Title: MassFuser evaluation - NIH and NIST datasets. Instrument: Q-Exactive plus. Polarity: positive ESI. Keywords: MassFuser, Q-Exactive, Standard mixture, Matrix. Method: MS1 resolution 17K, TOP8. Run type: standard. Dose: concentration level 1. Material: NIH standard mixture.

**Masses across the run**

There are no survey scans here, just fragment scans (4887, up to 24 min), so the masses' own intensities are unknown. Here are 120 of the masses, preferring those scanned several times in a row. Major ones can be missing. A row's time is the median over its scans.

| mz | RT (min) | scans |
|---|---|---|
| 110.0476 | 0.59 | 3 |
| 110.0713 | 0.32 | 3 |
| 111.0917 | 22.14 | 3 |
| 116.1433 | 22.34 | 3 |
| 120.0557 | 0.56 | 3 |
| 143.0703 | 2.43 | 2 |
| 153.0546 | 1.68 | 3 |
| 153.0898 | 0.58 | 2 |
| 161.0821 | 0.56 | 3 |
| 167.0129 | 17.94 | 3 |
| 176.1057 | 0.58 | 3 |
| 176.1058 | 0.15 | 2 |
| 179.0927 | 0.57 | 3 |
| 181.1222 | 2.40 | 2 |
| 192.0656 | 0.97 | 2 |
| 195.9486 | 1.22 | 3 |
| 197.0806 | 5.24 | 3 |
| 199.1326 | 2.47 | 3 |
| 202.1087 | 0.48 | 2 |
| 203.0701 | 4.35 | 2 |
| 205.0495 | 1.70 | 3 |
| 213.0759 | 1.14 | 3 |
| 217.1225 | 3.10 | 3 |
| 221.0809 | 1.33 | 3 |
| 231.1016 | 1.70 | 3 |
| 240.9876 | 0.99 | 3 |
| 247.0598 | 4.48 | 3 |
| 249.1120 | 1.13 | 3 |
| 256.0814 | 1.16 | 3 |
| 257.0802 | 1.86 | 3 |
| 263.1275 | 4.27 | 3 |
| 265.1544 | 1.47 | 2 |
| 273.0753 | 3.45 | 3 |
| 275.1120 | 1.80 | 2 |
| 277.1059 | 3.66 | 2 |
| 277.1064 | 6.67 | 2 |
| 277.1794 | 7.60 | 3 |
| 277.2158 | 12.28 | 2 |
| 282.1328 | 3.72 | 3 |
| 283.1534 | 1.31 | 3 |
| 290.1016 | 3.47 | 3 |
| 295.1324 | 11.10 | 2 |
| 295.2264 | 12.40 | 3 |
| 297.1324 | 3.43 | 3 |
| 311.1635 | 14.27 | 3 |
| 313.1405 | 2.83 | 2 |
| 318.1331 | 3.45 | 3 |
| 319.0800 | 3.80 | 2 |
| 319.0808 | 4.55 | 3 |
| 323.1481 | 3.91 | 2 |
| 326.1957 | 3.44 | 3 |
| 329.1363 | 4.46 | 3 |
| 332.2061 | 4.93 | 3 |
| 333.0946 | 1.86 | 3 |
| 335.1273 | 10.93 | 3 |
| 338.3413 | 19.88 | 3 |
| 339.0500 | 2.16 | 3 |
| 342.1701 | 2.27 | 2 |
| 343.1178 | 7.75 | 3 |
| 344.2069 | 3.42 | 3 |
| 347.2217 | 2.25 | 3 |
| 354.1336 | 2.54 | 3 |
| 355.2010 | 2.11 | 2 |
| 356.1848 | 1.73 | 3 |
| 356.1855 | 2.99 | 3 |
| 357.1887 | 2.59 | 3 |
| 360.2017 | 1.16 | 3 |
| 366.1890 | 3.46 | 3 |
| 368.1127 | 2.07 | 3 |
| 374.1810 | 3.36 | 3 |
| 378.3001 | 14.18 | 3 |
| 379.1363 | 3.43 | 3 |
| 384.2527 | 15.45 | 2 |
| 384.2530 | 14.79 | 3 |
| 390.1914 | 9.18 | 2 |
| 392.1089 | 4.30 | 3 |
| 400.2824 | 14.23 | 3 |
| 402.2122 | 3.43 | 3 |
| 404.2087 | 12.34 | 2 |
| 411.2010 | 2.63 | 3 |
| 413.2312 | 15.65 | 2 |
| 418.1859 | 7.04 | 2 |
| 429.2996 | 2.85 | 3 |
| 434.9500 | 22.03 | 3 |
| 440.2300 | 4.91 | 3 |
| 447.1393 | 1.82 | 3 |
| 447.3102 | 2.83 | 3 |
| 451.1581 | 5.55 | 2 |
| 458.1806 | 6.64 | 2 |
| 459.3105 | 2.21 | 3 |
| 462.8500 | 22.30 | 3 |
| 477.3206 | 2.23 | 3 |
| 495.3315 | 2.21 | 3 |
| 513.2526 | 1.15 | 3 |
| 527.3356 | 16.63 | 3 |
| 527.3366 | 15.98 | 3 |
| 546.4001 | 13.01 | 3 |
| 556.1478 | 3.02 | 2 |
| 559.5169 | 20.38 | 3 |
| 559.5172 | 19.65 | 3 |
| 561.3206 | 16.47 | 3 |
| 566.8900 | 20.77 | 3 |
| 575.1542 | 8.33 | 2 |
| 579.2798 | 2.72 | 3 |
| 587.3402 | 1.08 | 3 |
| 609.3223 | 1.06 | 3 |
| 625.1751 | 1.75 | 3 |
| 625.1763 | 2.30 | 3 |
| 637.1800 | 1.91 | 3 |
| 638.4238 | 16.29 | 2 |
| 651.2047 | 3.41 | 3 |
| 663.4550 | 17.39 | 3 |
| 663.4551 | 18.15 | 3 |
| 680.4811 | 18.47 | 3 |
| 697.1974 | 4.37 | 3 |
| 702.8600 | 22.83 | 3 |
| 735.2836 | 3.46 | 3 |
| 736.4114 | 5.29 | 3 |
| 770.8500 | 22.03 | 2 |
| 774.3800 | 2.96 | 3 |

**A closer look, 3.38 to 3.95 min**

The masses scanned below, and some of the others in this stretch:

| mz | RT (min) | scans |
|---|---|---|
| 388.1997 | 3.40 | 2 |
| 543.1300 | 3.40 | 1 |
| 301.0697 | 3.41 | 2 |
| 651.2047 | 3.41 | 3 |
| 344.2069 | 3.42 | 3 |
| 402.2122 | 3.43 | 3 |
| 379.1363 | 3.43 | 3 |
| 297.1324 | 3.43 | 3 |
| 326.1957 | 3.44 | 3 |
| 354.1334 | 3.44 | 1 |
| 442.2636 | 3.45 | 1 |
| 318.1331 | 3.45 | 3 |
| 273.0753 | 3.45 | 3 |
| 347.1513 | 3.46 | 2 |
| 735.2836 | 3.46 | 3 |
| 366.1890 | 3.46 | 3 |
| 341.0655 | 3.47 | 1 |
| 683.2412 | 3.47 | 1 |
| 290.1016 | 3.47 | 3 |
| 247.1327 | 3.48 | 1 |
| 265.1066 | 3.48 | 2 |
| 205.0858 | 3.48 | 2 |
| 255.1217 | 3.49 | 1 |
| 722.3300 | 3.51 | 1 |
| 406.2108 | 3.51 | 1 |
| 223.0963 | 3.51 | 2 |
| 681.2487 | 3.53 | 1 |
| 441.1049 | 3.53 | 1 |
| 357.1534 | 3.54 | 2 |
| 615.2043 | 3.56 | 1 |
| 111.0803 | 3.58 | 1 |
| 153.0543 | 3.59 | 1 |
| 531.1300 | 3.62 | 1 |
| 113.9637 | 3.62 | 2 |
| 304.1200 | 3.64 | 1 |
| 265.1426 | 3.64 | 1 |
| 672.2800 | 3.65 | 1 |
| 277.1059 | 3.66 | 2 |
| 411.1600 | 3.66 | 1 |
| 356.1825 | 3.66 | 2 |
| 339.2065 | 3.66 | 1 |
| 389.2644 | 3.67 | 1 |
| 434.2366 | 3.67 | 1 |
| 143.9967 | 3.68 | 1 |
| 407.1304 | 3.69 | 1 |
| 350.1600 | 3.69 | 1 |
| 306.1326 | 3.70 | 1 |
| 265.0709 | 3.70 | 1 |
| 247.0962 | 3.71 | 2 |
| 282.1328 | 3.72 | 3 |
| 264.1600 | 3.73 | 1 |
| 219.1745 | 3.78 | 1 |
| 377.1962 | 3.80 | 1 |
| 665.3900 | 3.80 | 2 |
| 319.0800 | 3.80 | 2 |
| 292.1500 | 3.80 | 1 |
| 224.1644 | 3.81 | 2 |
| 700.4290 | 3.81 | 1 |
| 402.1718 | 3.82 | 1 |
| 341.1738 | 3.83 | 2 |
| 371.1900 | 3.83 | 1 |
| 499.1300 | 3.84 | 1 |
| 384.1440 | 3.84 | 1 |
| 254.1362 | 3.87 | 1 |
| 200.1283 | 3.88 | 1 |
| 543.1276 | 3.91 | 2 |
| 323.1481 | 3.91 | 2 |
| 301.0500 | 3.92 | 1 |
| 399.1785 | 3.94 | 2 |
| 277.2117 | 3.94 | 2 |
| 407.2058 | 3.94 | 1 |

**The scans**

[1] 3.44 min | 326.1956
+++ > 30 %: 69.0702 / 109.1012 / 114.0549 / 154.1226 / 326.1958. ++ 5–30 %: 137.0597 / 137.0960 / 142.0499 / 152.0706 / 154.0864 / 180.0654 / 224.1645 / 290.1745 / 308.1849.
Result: The ion is C17H28NO5+. Confidence 1.00.
Peak assignments:
326.1958: C17H28NO5+ precursor
308.1849: C17H26NO4+ (loss of H2O)
290.1745: C17H24NO3+ (loss of 2 H2O)
224.1645: C13H22NO2+ (loss of C4H6O3)
180.0654: C9H10NO3+ (loss of C8H18O2)
154.1226: C9H16NO+ (loss of C8H12O4)
154.0864: C8H12NO2+ (loss of C9H16O3)
152.0706: C8H10NO2+ (loss of C9H18O3)
142.0499: C6H8NO3+ (loss of C11H20O2)
137.0960: C9H13O+ (loss of C8H15NO4)
137.0597: C8H9O2+ (loss of C9H19NO3)
114.0549: C5H8NO2+
109.1012: C8H13+
69.0702: C5H9+

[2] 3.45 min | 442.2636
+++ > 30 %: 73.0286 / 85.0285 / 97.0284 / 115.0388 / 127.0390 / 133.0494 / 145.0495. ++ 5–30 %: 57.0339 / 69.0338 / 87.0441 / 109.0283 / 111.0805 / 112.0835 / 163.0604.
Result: C19H36O10, seen as [M+NH4]+. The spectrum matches 2-octoxy-6-[[(2S,3R,4S,5R)-3,4,5-trihydroxyoxan-2-yl]oxymethyl]oxane-3,4,5-triol, CCCCCCCCOC1OC(COC2OCC(O)C(O)C2O)C(O)C(O)C1O (MSI level 2). A positional isomer or stereoisomer could give the same spectrum. Compound class: Fatty Acyls.
Peak assignments:
163.0604: C6H11O5+
145.0495: C6H9O4+
133.0494: C5H9O4+
127.0390: C6H7O3+
115.0388: C5H7O3+
109.0283: C6H5O2+
97.0284: C5H5O2+
87.0441: C4H7O2+
85.0285: C4H5O2+
73.0286: C3H5O2+
69.0338: C4H5O+
57.0339: C3H5O+

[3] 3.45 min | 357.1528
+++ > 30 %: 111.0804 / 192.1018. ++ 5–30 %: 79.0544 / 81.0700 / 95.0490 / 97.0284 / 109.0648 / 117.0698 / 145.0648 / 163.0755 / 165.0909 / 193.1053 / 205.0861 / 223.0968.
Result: [M+H]+ of C17H24O8, probably COC(C=CC(OC(C)=O)C(C)OC(C)=O)C(O)C1CC=CC(=O)O1. Confidence 0.84.
Peak assignments:
223.0968: C12H15O4+ (loss of C5H10O4)
205.0861: C12H13O3+ (loss of C5H12O5)
165.0909: C10H13O2+ (loss of C7H12O6)
163.0755: C10H11O2+ (loss of C7H14O6)
145.0648: C10H9O+
117.0698: C9H9+
111.0804: C7H11O+
109.0648: C7H9O+
97.0284: C5H5O2+ (piece *C1CC=CC(=O)O1)
95.0490: C6H7O+
81.0700: C6H9+
79.0544: C6H7+
Candidates for C17H24O8 [M+H]+, with the chance of each:
COC(C=CC(OC(C)=O)C(C)OC(C)=O)C(O)C1CC=CC(=O)O1: 0.84
none of these: 0.16

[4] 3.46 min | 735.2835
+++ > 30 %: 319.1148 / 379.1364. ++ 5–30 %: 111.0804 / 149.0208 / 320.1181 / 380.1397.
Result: Appears at about the same time as scan 3, and the two masses fit one molecule, C17H24O8, as [M+H]+ there and [2M+Na]+ here. That would make the ion C34H48NaO16+.
Peak assignments:
379.1364: C17H24NaO8+
319.1148: C15H20NaO6+
149.0208: C6H6NaO3+
111.0804: C7H11O+

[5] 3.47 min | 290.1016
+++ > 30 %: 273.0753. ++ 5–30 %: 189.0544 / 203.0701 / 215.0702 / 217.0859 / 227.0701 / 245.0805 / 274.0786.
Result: C15H16NO5+; most likely C15H12O5 as [M+NH4]+. No structure assigned. Confidence 0.95. Likely class: Coumarins and derivatives.
Peak assignments:
273.0753: C15H13O5+ (loss of NH3)
245.0805: C14H13O4+ (loss of CH3NO)
227.0701: C14H11O3+ (loss of CH5NO2)
217.0859: C13H13O3+ (loss of C2H3NO2)
215.0702: C13H11O3+ (loss of C2H5NO2)
203.0701: C12H11O3+ (loss of C3H5NO2)
189.0544: C11H9O3+ (loss of C4H7NO2)
Candidates for C15H12O5 [M+NH4]+, with the chance of each:
7-methoxy-8-(3-methyl-5-oxo-2H-furan-4-yl)chromen-2-one, COc1ccc2ccc(=O)oc2c1C1=C(C)COC1=O: 0.39
7-methoxy-8-(4-methyl-5-oxo-2H-furan-3-yl)chromen-2-one, COc1ccc2ccc(=O)oc2c1C1=C(C)C(=O)OC1: 0.18
7-methoxy-6-(4-methyl-5-oxo-2H-furan-2-yl)chromen-2-one, COc1cc2oc(=O)ccc2cc1C1C=C(C)C(=O)O1: 0.04
none of these: 0.39

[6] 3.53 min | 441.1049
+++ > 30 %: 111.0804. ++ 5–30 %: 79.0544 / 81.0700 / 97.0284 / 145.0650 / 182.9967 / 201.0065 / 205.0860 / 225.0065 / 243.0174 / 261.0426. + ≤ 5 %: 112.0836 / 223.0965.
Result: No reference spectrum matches. Formula candidates: C16H25O12S+, score 0.85. Assuming C16H25O12S+: peaks explained: 261.0426 C10H13O6S+, 243.0174 C6H11O8S+, 225.0065 C6H9O7S+, 223.0965 C12H15O4+, 205.0860 C12H13O3+, 201.0065 C4H9O7S+, 182.9967 C4H7O6S+, 145.0650 C10H9O+, 111.0804 C7H11O+, 97.0284 C5H5O2+, 81.0700 C6H9+, 79.0544 C6H7+.

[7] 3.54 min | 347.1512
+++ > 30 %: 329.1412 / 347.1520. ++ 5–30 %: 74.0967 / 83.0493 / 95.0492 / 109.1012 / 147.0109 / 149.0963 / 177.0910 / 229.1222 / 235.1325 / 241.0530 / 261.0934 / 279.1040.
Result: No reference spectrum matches. No confident formula. Mass differences fit H2O to 329.1412. By mass alone: 149.0963 C10H13O+, 109.1012 C8H13+, 95.0492 C6H7O+, 83.0493 C5H7O+, 74.0967 C4H12N+.

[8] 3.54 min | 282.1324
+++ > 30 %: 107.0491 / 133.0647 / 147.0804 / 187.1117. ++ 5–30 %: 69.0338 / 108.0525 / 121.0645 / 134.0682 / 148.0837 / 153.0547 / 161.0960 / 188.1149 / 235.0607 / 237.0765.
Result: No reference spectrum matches. Formula candidates: C14H20NO5+, score 0.15. By mass alone: 153.0547 C8H9O3+, 69.0338 C4H5O+.

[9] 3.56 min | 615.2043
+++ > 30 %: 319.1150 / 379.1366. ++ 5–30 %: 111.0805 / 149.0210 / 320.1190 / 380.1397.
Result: Ion formula probably C29H36NaO13+. Confidence 0.68.
Peak assignments:
379.1366: C17H24NaO8+
319.1150: C15H20NaO6+
149.0210: C6H6NaO3+
111.0805: C7H11O+

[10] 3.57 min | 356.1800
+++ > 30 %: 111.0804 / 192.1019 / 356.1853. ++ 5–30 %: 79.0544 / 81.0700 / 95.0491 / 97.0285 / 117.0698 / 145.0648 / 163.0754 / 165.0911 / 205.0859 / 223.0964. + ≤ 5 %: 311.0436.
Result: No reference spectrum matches. No confident formula. By mass alone: 117.0698 C9H9+, 97.0285 C5H5O2+, 81.0700 C6H9+, 79.0544 C6H7+.

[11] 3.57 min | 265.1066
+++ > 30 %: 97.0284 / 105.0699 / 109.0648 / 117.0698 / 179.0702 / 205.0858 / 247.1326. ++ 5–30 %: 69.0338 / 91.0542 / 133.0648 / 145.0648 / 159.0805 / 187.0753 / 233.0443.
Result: Ion formula probably C14H17O5+. Confidence 0.89.
Peak assignments:
205.0858: C12H13O3+ (loss of C2H4O2)
187.0753: C12H11O2+ (loss of C2H6O3)
179.0702: C10H11O3+ (loss of C4H6O2)
159.0805: C11H11O+ (loss of C3H6O4)
145.0648: C10H9O+ (loss of C4H8O4)
133.0648: C9H9O+ (loss of C5H8O4)
117.0698: C9H9+ (loss of C5H8O5)
109.0648: C7H9O+ (loss of C7H8O4)
105.0699: C8H9+ (loss of C6H8O5)
97.0284: C5H5O2+ (loss of C9H12O3)
91.0542: C7H7+ (loss of C7H10O5)
69.0338: C4H5O+ (loss of C10H12O4)

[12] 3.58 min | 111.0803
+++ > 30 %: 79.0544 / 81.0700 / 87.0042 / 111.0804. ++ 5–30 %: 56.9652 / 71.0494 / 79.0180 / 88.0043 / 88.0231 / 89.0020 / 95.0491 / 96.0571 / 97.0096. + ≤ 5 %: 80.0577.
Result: Ion formula probably C7H11O+. May be an in-source fragment. Confidence 0.77.
Peak assignments:
111.0804: C7H11O+ precursor
95.0491: C6H7O+ (loss of CH4)
81.0700: C6H9+ (loss of CH2O)
79.0544: C6H7+ (loss of CH4O)
71.0494: C4H7O+ (loss of C3H4)

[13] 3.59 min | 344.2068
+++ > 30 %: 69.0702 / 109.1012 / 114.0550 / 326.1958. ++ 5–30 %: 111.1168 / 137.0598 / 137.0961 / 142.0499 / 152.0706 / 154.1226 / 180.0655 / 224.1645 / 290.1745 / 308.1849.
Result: [M+H]+, C17H29NO6, C(C)(C(=O)O)C(O)C(C)C(=O)CNC(=O)C(C)C(O)C(C)=CCC, 3-hydroxy-6-[[(E)-3-hydroxy-2,4-dimethylhept-4-enoyl]amino]-2,4-dimethyl-5-oxohexanoic acid [level 2].
Peak assignments:
326.1958: C17H28NO5+ (loss of H2O)
308.1849: C17H26NO4+ (loss of 2 H2O)
290.1745: C17H24NO3+ (loss of 3 H2O)
224.1645: C13H22NO2+ (loss of C4H8O4)
180.0655: C9H10NO3+
154.1226: C9H16NO+ (loss of C8H14O5)
152.0706: C8H10NO2+ (loss of C9H20O4)
142.0499: C6H8NO3+
137.0961: C9H13O+
137.0598: C8H9O2+
114.0550: C5H8NO2+
111.1168: C8H15+
109.1012: C8H13+
69.0702: C5H9+ (piece *C(C)=CCC)

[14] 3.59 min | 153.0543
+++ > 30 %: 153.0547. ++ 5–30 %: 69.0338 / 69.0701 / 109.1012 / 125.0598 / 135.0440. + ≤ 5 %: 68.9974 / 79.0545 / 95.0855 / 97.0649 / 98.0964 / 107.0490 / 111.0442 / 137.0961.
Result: The ion is C8H9O3+. Confidence 1.00.
Peak assignments:
153.0547: C8H9O3+ precursor
135.0440: C8H7O2+ (loss of H2O)
125.0598: C7H9O2+ (loss of CO)
111.0442: C6H7O2+ (loss of C2H2O)
107.0490: C7H7O+ (loss of CH2O2)
97.0649: C6H9O+ (loss of C2O2)
79.0545: C6H7+ (loss of C2H2O3)
69.0701: C5H9+ (loss of C3O3)
69.0338: C4H5O+ (loss of C4H4O2)
68.9974: C3HO2+ (loss of C5H8O)

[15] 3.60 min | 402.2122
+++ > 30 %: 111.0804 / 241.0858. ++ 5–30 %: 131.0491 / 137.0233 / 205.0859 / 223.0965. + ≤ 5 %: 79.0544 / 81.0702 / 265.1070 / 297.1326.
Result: C19H32NO8+; most likely C19H28O8 as [M+NH4]+. No structure assigned. Much of the strong signal is not assigned to this ion.

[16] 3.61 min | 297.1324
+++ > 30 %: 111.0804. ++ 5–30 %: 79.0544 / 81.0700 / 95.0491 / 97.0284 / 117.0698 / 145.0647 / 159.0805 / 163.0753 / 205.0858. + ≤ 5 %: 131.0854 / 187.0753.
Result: Ion formula probably C15H21O6+. Confidence 0.69.
Peak assignments:
205.0858: C12H13O3+ (loss of C3H8O3)
187.0753: C12H11O2+
163.0753: C10H11O2+ (loss of C5H10O4)
159.0805: C11H11O+ (loss of C4H10O5)
145.0647: C10H9O+ (loss of C5H12O5)
131.0854: C10H11+ (loss of C5H10O6)
117.0698: C9H9+ (loss of C6H12O6)
111.0804: C7H11O+ (loss of C8H10O5)
97.0284: C5H5O2+
95.0491: C6H7O+
81.0700: C6H9+
79.0544: C6H7+

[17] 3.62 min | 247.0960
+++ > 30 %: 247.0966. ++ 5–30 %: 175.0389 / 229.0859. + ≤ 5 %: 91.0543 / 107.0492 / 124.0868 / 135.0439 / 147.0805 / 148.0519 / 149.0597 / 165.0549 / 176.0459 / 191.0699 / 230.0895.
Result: [M+H]+ of C14H14O4; best candidate, uncertain: Marmesin, CC(C)(O)C1Cc2cc3ccc(=O)oc3cc2O1. Confidence 0.54.
Peak assignments:
247.0966: C14H15O4+ precursor
229.0859: C14H13O3+ (loss of H2O)
191.0699: C11H11O3+ (loss of C3H4O)
175.0389: C10H7O3+ (loss of C4H8O)
165.0549: C9H9O3+ (loss of C5H6O)
149.0597: C9H9O2+ (loss of C5H6O2)
148.0519: C9H8O2+•
147.0805: C10H11O+ (loss of C4H4O3)
135.0439: C8H7O2+ (loss of C6H8O2)
107.0492: C7H7O+ (loss of C7H8O3)
91.0543: C7H7+ (loss of C7H8O4)
Candidates for C14H14O4 [M+H]+, with the chance of each:
Marmesin, CC(C)(O)C1Cc2cc3ccc(=O)oc3cc2O1: 0.54
Aegelinol, CC1(C)Oc2cc3oc(=O)ccc3cc2CC1O: 0.07
CC1(C)Oc2ccc3oc(=O)ccc3c2CC1O: 0.03
none of these: 0.36

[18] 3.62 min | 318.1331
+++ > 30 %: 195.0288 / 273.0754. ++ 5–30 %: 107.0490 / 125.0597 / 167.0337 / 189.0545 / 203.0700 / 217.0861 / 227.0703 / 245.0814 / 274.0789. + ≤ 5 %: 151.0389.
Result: The ion is C17H20NO5+. Confidence 0.99.
Peak assignments:
273.0754: C15H13O5+ (loss of C2H7N)
245.0814: C14H13O4+ (loss of C3H7NO)
227.0703: C14H11O3+ (loss of C3H9NO2)
217.0861: C13H13O3+ (loss of C4H7NO2)
203.0700: C12H11O3+ (loss of C5H9NO2)
195.0288: C9H7O5+ (loss of C8H13N)
189.0545: C11H9O3+ (loss of C6H11NO2)
167.0337: C8H7O4+ (loss of C9H13NO)
151.0389: C8H7O3+ (loss of C9H13NO2)
125.0597: C7H9O2+ (loss of C10H11NO3)
107.0490: C7H7O+

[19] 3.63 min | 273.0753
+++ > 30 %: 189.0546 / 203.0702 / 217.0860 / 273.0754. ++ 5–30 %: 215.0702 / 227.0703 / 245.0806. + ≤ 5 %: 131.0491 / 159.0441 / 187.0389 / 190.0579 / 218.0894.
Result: Comes out with scan 5, and together they fit one molecule, C15H12O5, as [M+NH4]+ there and [M+H]+ here. [M+H]+, C15H12O5, C1OC(=O)C(c2c(OC)ccc3ccc(=O)oc23)=C1C, 7-methoxy-8-(3-methyl-5-oxo-2H-furan-4-yl)chromen-2-one [level 2].
Peak assignments:
273.0754: C15H13O5+ precursor
245.0806: C14H13O4+ (loss of CO)
227.0703: C14H11O3+ (loss of CH2O2)
217.0860: C13H13O3+ (loss of C2O2)
215.0702: C13H11O3+ (loss of C2H2O2)
203.0702: C12H11O3+ (loss of C3H2O2)
189.0546: C11H9O3+ (loss of C4H4O2)
187.0389: C11H7O3+ (loss of C4H6O2)
159.0441: C10H7O2+ (loss of C5H6O3)
131.0491: C9H7O+ (loss of C6H6O4)

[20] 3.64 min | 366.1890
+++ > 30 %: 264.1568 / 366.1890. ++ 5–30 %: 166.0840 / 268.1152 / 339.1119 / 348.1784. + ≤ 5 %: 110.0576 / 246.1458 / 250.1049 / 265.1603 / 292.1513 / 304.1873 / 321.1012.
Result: Appears at about the same time as scan 13, and together they fit one molecule, C17H29NO6, as [M+H]+ there and [M+Na]+ here. [M+Na]+, C17H29NO6, CCC=C(C)C(O)C(C)C(=O)NCC(=O)C(C)C(O)C(C)C(=O)O, 3-hydroxy-6-[[(E)-3-hydroxy-2,4-dimethylhept-4-enoyl]amino]-2,4-dimethyl-5-oxohexanoic acid [level 2]. Class: Organic acids and derivatives > Hydroxy acids and derivatives.
Peak assignments:
366.1890: C17H29NNaO6+ precursor
348.1784: C17H27NNaO5+ (loss of H2O)
292.1513: C14H23NNaO4+ (loss of C3H6O2)
268.1152: C11H19NNaO5+ (loss of C6H10O)
264.1568: C13H23NNaO3+ (loss of C4H6O3)
250.1049: C11H17NNaO4+ (loss of C6H12O2)
246.1458: C13H21NNaO2+ (loss of C4H8O4)
166.0840: C7H13NNaO2+
110.0576: C4H9NNaO+

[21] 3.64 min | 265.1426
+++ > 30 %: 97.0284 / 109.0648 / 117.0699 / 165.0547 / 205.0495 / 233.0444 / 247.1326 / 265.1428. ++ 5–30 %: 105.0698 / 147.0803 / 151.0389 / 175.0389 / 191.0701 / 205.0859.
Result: C15H21O4+; most likely C15H20O4 as [M+H]+. No structure assigned. Confidence 0.82.
Peak assignments:
265.1428: C15H21O4+ precursor
247.1326: C15H19O3+ (loss of H2O)
205.0859: C12H13O3+ (loss of C3H8O)
191.0701: C11H11O3+ (loss of C4H10O)
165.0547: C9H9O3+ (loss of C6H12O)
151.0389: C8H7O3+ (loss of C7H14O)
147.0803: C10H11O+ (loss of C5H10O3)
117.0699: C9H9+ (loss of C6H12O4)
109.0648: C7H9O+ (loss of C8H12O3)
105.0698: C8H9+ (loss of C7H12O4)
97.0284: C5H5O2+ (loss of C10H16O2)
Candidates for C15H20O4 [M+H]+, with the chance of each:
Engyodontiumone J, CC(=CCCC(C)(C)O)c1ccc(C(=O)O)cc1O: 0.05
7-deoxy-7,14-didehydro-12-hydroxysydonic acid, C=C(CCCC(C)CO)c1ccc(C(=O)O)cc1O: 0.05
none of these: 0.90

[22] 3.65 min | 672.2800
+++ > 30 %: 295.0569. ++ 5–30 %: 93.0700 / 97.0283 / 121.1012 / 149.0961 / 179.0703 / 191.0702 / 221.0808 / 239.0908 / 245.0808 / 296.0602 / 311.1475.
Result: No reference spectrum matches. No confident formula. By mass alone: 121.1012 C9H13+, 93.0700 C7H9+.

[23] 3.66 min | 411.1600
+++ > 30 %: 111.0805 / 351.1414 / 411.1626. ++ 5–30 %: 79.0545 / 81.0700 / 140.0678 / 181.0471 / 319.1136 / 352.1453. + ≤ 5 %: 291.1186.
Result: C18H28NaO9+; most likely C18H28O9 as [M+Na]+. No structure assigned. Confidence 0.99.
Peak assignments:
411.1626: C18H28NaO9+ precursor
351.1414: C16H24NaO7+ (loss of C2H4O2)
319.1136: C15H20NaO6+ (loss of C3H8O3)
181.0471: C7H10NaO4+
111.0805: C7H11O+
81.0700: C6H9+
79.0545: C6H7+

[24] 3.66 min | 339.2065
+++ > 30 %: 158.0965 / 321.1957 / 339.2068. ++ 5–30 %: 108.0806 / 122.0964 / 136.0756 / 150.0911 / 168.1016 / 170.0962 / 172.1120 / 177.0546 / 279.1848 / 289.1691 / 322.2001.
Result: C21H27N2O2+; most likely C21H26N2O2 as [M+H]+. No structure assigned. Confidence 0.96.
Peak assignments:
339.2068: C21H27N2O2+ precursor
321.1957: C21H25N2O+ (loss of H2O)
289.1691: C20H21N2+
279.1848: C19H23N2+ (loss of C2H4O2)
172.1120: C12H14N+ (loss of C9H13NO2)
170.0962: C12H12N+ (loss of C9H15NO2)
168.1016: C9H14NO2+ (loss of C12H13N)
158.0965: C11H12N+ (loss of C10H15NO2)
150.0911: C9H12NO+ (loss of C12H15NO)
136.0756: C8H10NO+
122.0964: C8H12N+
108.0806: C7H10N+
Candidates for C21H26N2O2 [M+H]+, with the chance of each:
CC=C1CN2C3CC1C(C(O)OC)C2Cc1c3n(C)c2ccccc12 (in silico): 0.08
Cn1c2c(c3ccccc31)CCC1C(CO)C3CC2N1CC3=CCO: 0.04
none of these: 0.88

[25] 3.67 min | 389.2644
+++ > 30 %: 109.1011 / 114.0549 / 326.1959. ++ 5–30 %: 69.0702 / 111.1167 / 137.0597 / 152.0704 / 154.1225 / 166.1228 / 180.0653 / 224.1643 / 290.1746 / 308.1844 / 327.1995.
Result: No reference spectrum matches. Formula candidates: C19H37N2O6+, score 0.61. The first would be C19H36N2O6 as [M+H]+. Assuming C19H37N2O6+: assigned ions: 326.1959 C17H28NO5+, 308.1844 C17H26NO4+, 290.1746 C17H24NO3+, 224.1643 C13H22NO2+, 180.0653 C9H10NO3+, 166.1228 C10H16NO+, 154.1225 C9H16NO+, 152.0704 C8H10NO2+, 137.0597 C8H9O2+, 114.0549 C5H8NO2+, 111.1167 C8H15+, 109.1011 C8H13+, 69.0702 C5H9+.

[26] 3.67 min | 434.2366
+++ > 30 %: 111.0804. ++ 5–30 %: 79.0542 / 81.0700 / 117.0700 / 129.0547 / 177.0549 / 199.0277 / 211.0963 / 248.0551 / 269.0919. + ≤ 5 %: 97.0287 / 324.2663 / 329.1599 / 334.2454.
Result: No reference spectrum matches. No confident formula. By mass alone: 129.0547 C6H9O3+, 117.0700 C9H9+, 81.0700 C6H9+, 79.0542 C6H7+.

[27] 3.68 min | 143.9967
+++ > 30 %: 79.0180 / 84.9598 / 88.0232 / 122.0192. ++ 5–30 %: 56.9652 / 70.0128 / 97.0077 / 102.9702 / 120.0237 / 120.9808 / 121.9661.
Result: Reads as inorganic or metal-containing ion. This scan alone may not settle the call. Confidence 0.78.

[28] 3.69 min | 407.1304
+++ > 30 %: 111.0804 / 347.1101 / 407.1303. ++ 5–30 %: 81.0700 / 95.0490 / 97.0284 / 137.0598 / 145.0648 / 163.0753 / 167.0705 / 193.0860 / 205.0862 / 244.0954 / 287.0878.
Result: C18H24NaO9+; most likely C18H24O9 as [M+Na]+. No structure assigned. Confidence 0.92. Likely class: Carboxylic acids and derivatives.
Peak assignments:
407.1303: C18H24NaO9+ precursor
347.1101: C16H20NaO7+ (loss of C2H4O2)
287.0878: C14H16NaO5+ (loss of C4H8O4)
244.0954: C11H16O6+•
205.0862: C12H13O3+
193.0860: C11H13O3+
167.0705: C9H11O3+
163.0753: C10H11O2+
145.0648: C10H9O+
137.0598: C8H9O2+
111.0804: C7H11O+
97.0284: C5H5O2+
95.0490: C6H7O+
81.0700: C6H9+
Candidates for C18H24O9 [M+Na]+, with the chance of each:
CC(=O)OC(C)C(C=CC(O)C(OC(C)=O)C1CC=CC(=O)O1)OC(C)=O (in silico): 0.08
CC(=O)OC(C)C(C=CC(OC(C)=O)C(O)C1CC=CC(=O)O1)OC(C)=O (in silico): 0.04
none of these: 0.88

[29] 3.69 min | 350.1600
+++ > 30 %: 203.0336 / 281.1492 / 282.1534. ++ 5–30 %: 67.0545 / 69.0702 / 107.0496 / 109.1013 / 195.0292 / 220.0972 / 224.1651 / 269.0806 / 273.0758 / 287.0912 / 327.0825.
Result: Ion formula probably C18H24NO6+.

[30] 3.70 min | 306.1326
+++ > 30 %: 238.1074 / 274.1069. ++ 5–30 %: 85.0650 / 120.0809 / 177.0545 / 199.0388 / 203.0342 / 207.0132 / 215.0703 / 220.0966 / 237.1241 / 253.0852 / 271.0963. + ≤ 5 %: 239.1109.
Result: Ion formula probably C16H20NO5+. Confidence 0.54.
Peak assignments:
274.1069: C15H16NO4+ (loss of CH4O)
271.0963: C16H15O4+ (loss of H2O + NH3)
253.0852: C16H13O3+ (loss of 2 H2O + NH3)
238.1074: C12H16NO4+ (loss of C4H4O)
220.0966: C12H14NO3+ (loss of C4H6O2)
215.0703: C13H11O3+ (loss of C3H9NO2)
203.0342: C11H7O4+ (loss of C5H13NO)
177.0545: C10H9O3+ (loss of C6H11NO2)
120.0809: C8H10N+ (loss of C8H10O5)
85.0650: C5H9O+
Candidates for C16H19NO5 [M+H]+, with the chance of each:
COC(=O)C1=C(C(=O)OC)C2C=CC1C1(C)N=C(OC)C21C: 0.07
CCOC(=O)C1=C(C)NC(C)=C(C(=O)OC)C1c1ccco1: 0.06
none of these: 0.87

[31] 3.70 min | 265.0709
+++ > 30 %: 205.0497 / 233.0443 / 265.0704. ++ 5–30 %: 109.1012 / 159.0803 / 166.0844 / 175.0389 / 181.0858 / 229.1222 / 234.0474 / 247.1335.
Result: Ion formula probably C13H13O6+. Confidence 0.76.
Peak assignments:
265.0704: C13H13O6+ precursor
233.0443: C12H9O5+ (loss of CH4O)
205.0497: C11H9O4+ (loss of C2H4O2)
181.0858: C10H13O3+ (loss of C3O3)
175.0389: C10H7O3+ (loss of C3H6O3)
159.0803: C11H11O+ (loss of C2H2O5)

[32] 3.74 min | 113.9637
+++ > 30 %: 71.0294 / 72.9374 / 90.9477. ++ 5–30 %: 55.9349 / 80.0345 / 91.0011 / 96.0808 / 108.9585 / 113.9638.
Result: Reads as iron adduct ion (FeC2H4NO+). Confidence 0.97.

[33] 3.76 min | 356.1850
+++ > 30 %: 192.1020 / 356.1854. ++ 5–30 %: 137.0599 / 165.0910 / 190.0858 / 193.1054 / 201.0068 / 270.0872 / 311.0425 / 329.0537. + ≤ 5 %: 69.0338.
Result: The ion is C21H26NO4+. Confidence 0.99.
Peak assignments:
356.1854: C21H26NO4+ precursor
270.0872: C16H14O4+•
192.1020: C11H14NO2+ (loss of C10H12O2)
190.0858: C11H12NO2+ (loss of C10H14O2)
165.0910: C10H13O2+ (loss of C11H13NO2)
137.0599: C8H9O2+
69.0338: C4H5O+

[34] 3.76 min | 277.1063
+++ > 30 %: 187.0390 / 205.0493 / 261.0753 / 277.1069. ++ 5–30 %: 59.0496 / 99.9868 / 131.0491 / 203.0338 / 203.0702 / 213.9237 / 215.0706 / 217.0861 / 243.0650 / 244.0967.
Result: C15H17O5+; most likely C15H16O5 as [M+H]+. No structure assigned. Confidence 0.81.
Peak assignments:
277.1069: C15H17O5+ precursor
261.0753: C14H13O5+ (loss of CH4)
243.0650: C14H11O4+
217.0861: C13H13O3+ (loss of C2H4O2)
215.0706: C13H11O3+ (loss of C2H6O2)
205.0493: C11H9O4+ (loss of C4H8O)
203.0702: C12H11O3+ (loss of C3H6O2)
203.0338: C11H7O4+ (loss of C4H10O)
187.0390: C11H7O3+ (loss of C4H10O2)
131.0491: C9H7O+ (loss of C6H10O4)
59.0496: C3H7O+
Candidates for C15H16O5 [M+H]+, with the chance of each:
COC1c2cc3ccc(=O)oc3cc2OC1C(C)(C)O (in silico): 0.13
COC1c2c(ccc3ccc(=O)oc23)OC1C(C)(C)O: 0.03
none of these: 0.84

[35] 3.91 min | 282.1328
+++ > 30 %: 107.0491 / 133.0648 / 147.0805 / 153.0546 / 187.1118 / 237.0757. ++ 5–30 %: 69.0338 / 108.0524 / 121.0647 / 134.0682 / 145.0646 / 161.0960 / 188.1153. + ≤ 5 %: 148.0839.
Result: Ion formula probably C14H20NO5+. This scan alone may not settle the call. Confidence 0.54.
Peak assignments:
237.0757: C12H13O5+ (loss of C2H7N)
187.1118: C13H15O+ (loss of CH5NO4)
161.0960: C11H13O+ (loss of C3H7NO4)
153.0546: C8H9O3+ (loss of C6H11NO2)
147.0805: C10H11O+ (loss of C4H9NO4)
145.0646: C10H9O+ (loss of C4H11NO4)
133.0648: C9H9O+ (loss of C5H11NO4)
121.0647: C8H9O+ (loss of C6H11NO4)
107.0491: C7H7O+ (loss of C7H13NO4)
69.0338: C4H5O+

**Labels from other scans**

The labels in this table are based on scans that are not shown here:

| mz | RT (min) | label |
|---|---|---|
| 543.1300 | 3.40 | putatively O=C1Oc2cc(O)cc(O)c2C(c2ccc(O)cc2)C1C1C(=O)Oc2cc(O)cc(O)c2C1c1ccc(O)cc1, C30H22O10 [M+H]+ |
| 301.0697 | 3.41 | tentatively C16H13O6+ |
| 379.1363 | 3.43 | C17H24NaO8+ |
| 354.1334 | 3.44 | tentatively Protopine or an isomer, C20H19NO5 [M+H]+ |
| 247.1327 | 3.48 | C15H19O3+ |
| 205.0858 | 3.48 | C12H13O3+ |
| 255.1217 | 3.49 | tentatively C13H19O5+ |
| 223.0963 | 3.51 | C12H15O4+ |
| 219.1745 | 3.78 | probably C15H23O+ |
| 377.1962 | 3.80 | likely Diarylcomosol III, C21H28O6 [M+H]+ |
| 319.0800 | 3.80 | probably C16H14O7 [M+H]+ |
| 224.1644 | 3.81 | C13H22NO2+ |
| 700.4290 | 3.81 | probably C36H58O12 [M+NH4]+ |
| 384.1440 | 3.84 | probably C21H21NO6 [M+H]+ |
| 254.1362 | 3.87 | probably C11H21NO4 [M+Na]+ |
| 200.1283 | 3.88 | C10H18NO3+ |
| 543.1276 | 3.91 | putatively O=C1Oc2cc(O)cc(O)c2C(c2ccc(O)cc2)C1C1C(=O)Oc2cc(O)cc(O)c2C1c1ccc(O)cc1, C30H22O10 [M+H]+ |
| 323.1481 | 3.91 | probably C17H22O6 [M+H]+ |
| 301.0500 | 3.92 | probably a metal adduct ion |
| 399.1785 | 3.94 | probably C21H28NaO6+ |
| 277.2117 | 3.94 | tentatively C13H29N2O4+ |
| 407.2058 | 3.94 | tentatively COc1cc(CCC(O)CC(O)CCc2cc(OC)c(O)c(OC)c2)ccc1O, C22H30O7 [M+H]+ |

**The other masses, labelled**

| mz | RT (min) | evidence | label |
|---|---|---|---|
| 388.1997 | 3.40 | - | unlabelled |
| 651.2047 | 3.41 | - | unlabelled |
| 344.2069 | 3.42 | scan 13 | putatively 3-hydroxy-6-[[(E)-3-hydroxy-2,4-dimethylhept-4-enoyl]amino]-2,4-dimethyl-5-oxohexanoic acid, C17H29NO6 [M+H]+ |
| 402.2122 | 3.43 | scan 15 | probably C19H28O8 [M+NH4]+ (the spectrum may be mixed) |
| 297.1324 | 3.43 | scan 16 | tentatively C15H21O6+ |
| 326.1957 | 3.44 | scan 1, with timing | probably [M+H-H2O]+ of the molecule that gives 344.2069 (C17H29NO6) |
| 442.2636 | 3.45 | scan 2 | putatively 2-octoxy-6-[[(2S,3R,4S,5R)-3,4,5-trihydroxyoxan-2-yl]oxymethyl]oxane-3,4,5-triol or an isomer, C19H36O10 [M+NH4]+ |
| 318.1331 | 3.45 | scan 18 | C17H20NO5+ |
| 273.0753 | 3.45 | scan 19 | putatively 7-methoxy-8-(3-methyl-5-oxo-2H-furan-4-yl)chromen-2-one, C15H12O5 [M+H]+ |
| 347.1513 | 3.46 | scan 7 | unlabelled |
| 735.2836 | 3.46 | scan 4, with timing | probably [2M+Na]+ of the molecule that gives 357.1534 (C17H24O8) |
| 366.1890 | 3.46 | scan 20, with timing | probably [M+Na]+ of the molecule that gives 344.2069 (C17H29NO6) |
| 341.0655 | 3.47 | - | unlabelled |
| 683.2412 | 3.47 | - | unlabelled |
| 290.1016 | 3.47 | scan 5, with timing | probably [M+NH4]+ of the molecule that gives 273.0753 (C15H12O5) |
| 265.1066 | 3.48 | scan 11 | tentatively C14H17O5+ |
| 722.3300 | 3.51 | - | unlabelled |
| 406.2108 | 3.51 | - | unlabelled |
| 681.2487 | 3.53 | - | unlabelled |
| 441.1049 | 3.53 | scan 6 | unlabelled |
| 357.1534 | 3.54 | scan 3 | likely COC(C=CC(OC(C)=O)C(C)OC(C)=O)C(O)C1CC=CC(=O)O1, C17H24O8 [M+H]+ |
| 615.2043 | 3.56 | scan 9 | tentatively C29H36NaO13+ |
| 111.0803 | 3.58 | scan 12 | tentatively C7H11O+ |
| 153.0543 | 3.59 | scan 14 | C8H9O3+ |
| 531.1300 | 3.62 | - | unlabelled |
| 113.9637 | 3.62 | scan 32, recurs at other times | probably an iron adduct ion (perhaps background, or a peak's tail) |
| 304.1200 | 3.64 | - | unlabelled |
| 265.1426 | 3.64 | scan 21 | probably C15H20O4 [M+H]+ |
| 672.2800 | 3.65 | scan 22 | unlabelled |
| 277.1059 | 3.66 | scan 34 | probably C15H16O5 [M+H]+ |
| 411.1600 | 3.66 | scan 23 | probably C18H28O9 [M+Na]+ |
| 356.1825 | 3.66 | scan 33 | C21H26NO4+ |
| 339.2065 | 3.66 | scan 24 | probably C21H26N2O2 [M+H]+ |
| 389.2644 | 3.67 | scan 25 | unlabelled |
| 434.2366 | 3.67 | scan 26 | unlabelled |
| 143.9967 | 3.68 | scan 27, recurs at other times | probably an inorganic or metal-containing ion (perhaps background, or a peak's tail) |
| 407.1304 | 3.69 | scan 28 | probably C18H24O9 [M+Na]+ |
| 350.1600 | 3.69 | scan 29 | tentatively C18H24NO6+ |
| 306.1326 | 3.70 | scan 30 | tentatively C16H20NO5+ |
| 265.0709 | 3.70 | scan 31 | tentatively C13H13O6+ |
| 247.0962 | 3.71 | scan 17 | tentatively Marmesin, C14H14O4 [M+H]+ |
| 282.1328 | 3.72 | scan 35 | tentatively C14H20NO5+ |
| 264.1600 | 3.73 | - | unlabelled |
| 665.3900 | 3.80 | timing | probably [M+H-H2O]+ of the molecule that gives 700.4290 (C36H58O12) |
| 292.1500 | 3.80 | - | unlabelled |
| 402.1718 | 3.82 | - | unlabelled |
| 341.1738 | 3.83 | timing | probably [M+H-2H2O]+ of the molecule that gives 377.1962 (likely Diarylcomosol III) |
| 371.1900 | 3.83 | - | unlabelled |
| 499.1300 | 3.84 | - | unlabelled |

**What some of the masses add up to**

- At 3.42 min, 3 masses probably come from one molecule, putatively 3-hydroxy-6-[[(E)-3-hydroxy-2,4-dimethylhept-4-enoyl]amino]-2,4-dimethyl-5-oxohexanoic acid (C17H29NO6): 344.2069 [M+H]+, 366.1890 [M+Na]+ and 326.1957 [M+H-H2O]+.
- At 3.45 min, 2 masses probably come from one molecule, putatively 7-methoxy-8-(3-methyl-5-oxo-2H-furan-4-yl)chromen-2-one (C15H12O5): 273.0753 [M+H]+ and 290.1016 [M+NH4]+.
- At 3.54 min, 2 masses probably come from one molecule, likely COC(C=CC(OC(C)=O)C(C)OC(C)=O)C(O)C1CC=CC(=O)O1 (C17H24O8): 357.1534 [M+H]+ and 735.2836 [2M+Na]+.
- At 3.80 min, 2 masses probably come from one molecule, likely Diarylcomosol III (C21H28O6): 377.1962 [M+H]+ and 341.1738 [M+H-2H2O]+.
- At 3.81 min, 2 masses probably come from one molecule, C36H58O12: 700.4290 [M+NH4]+ and 665.3900 [M+H-H2O]+.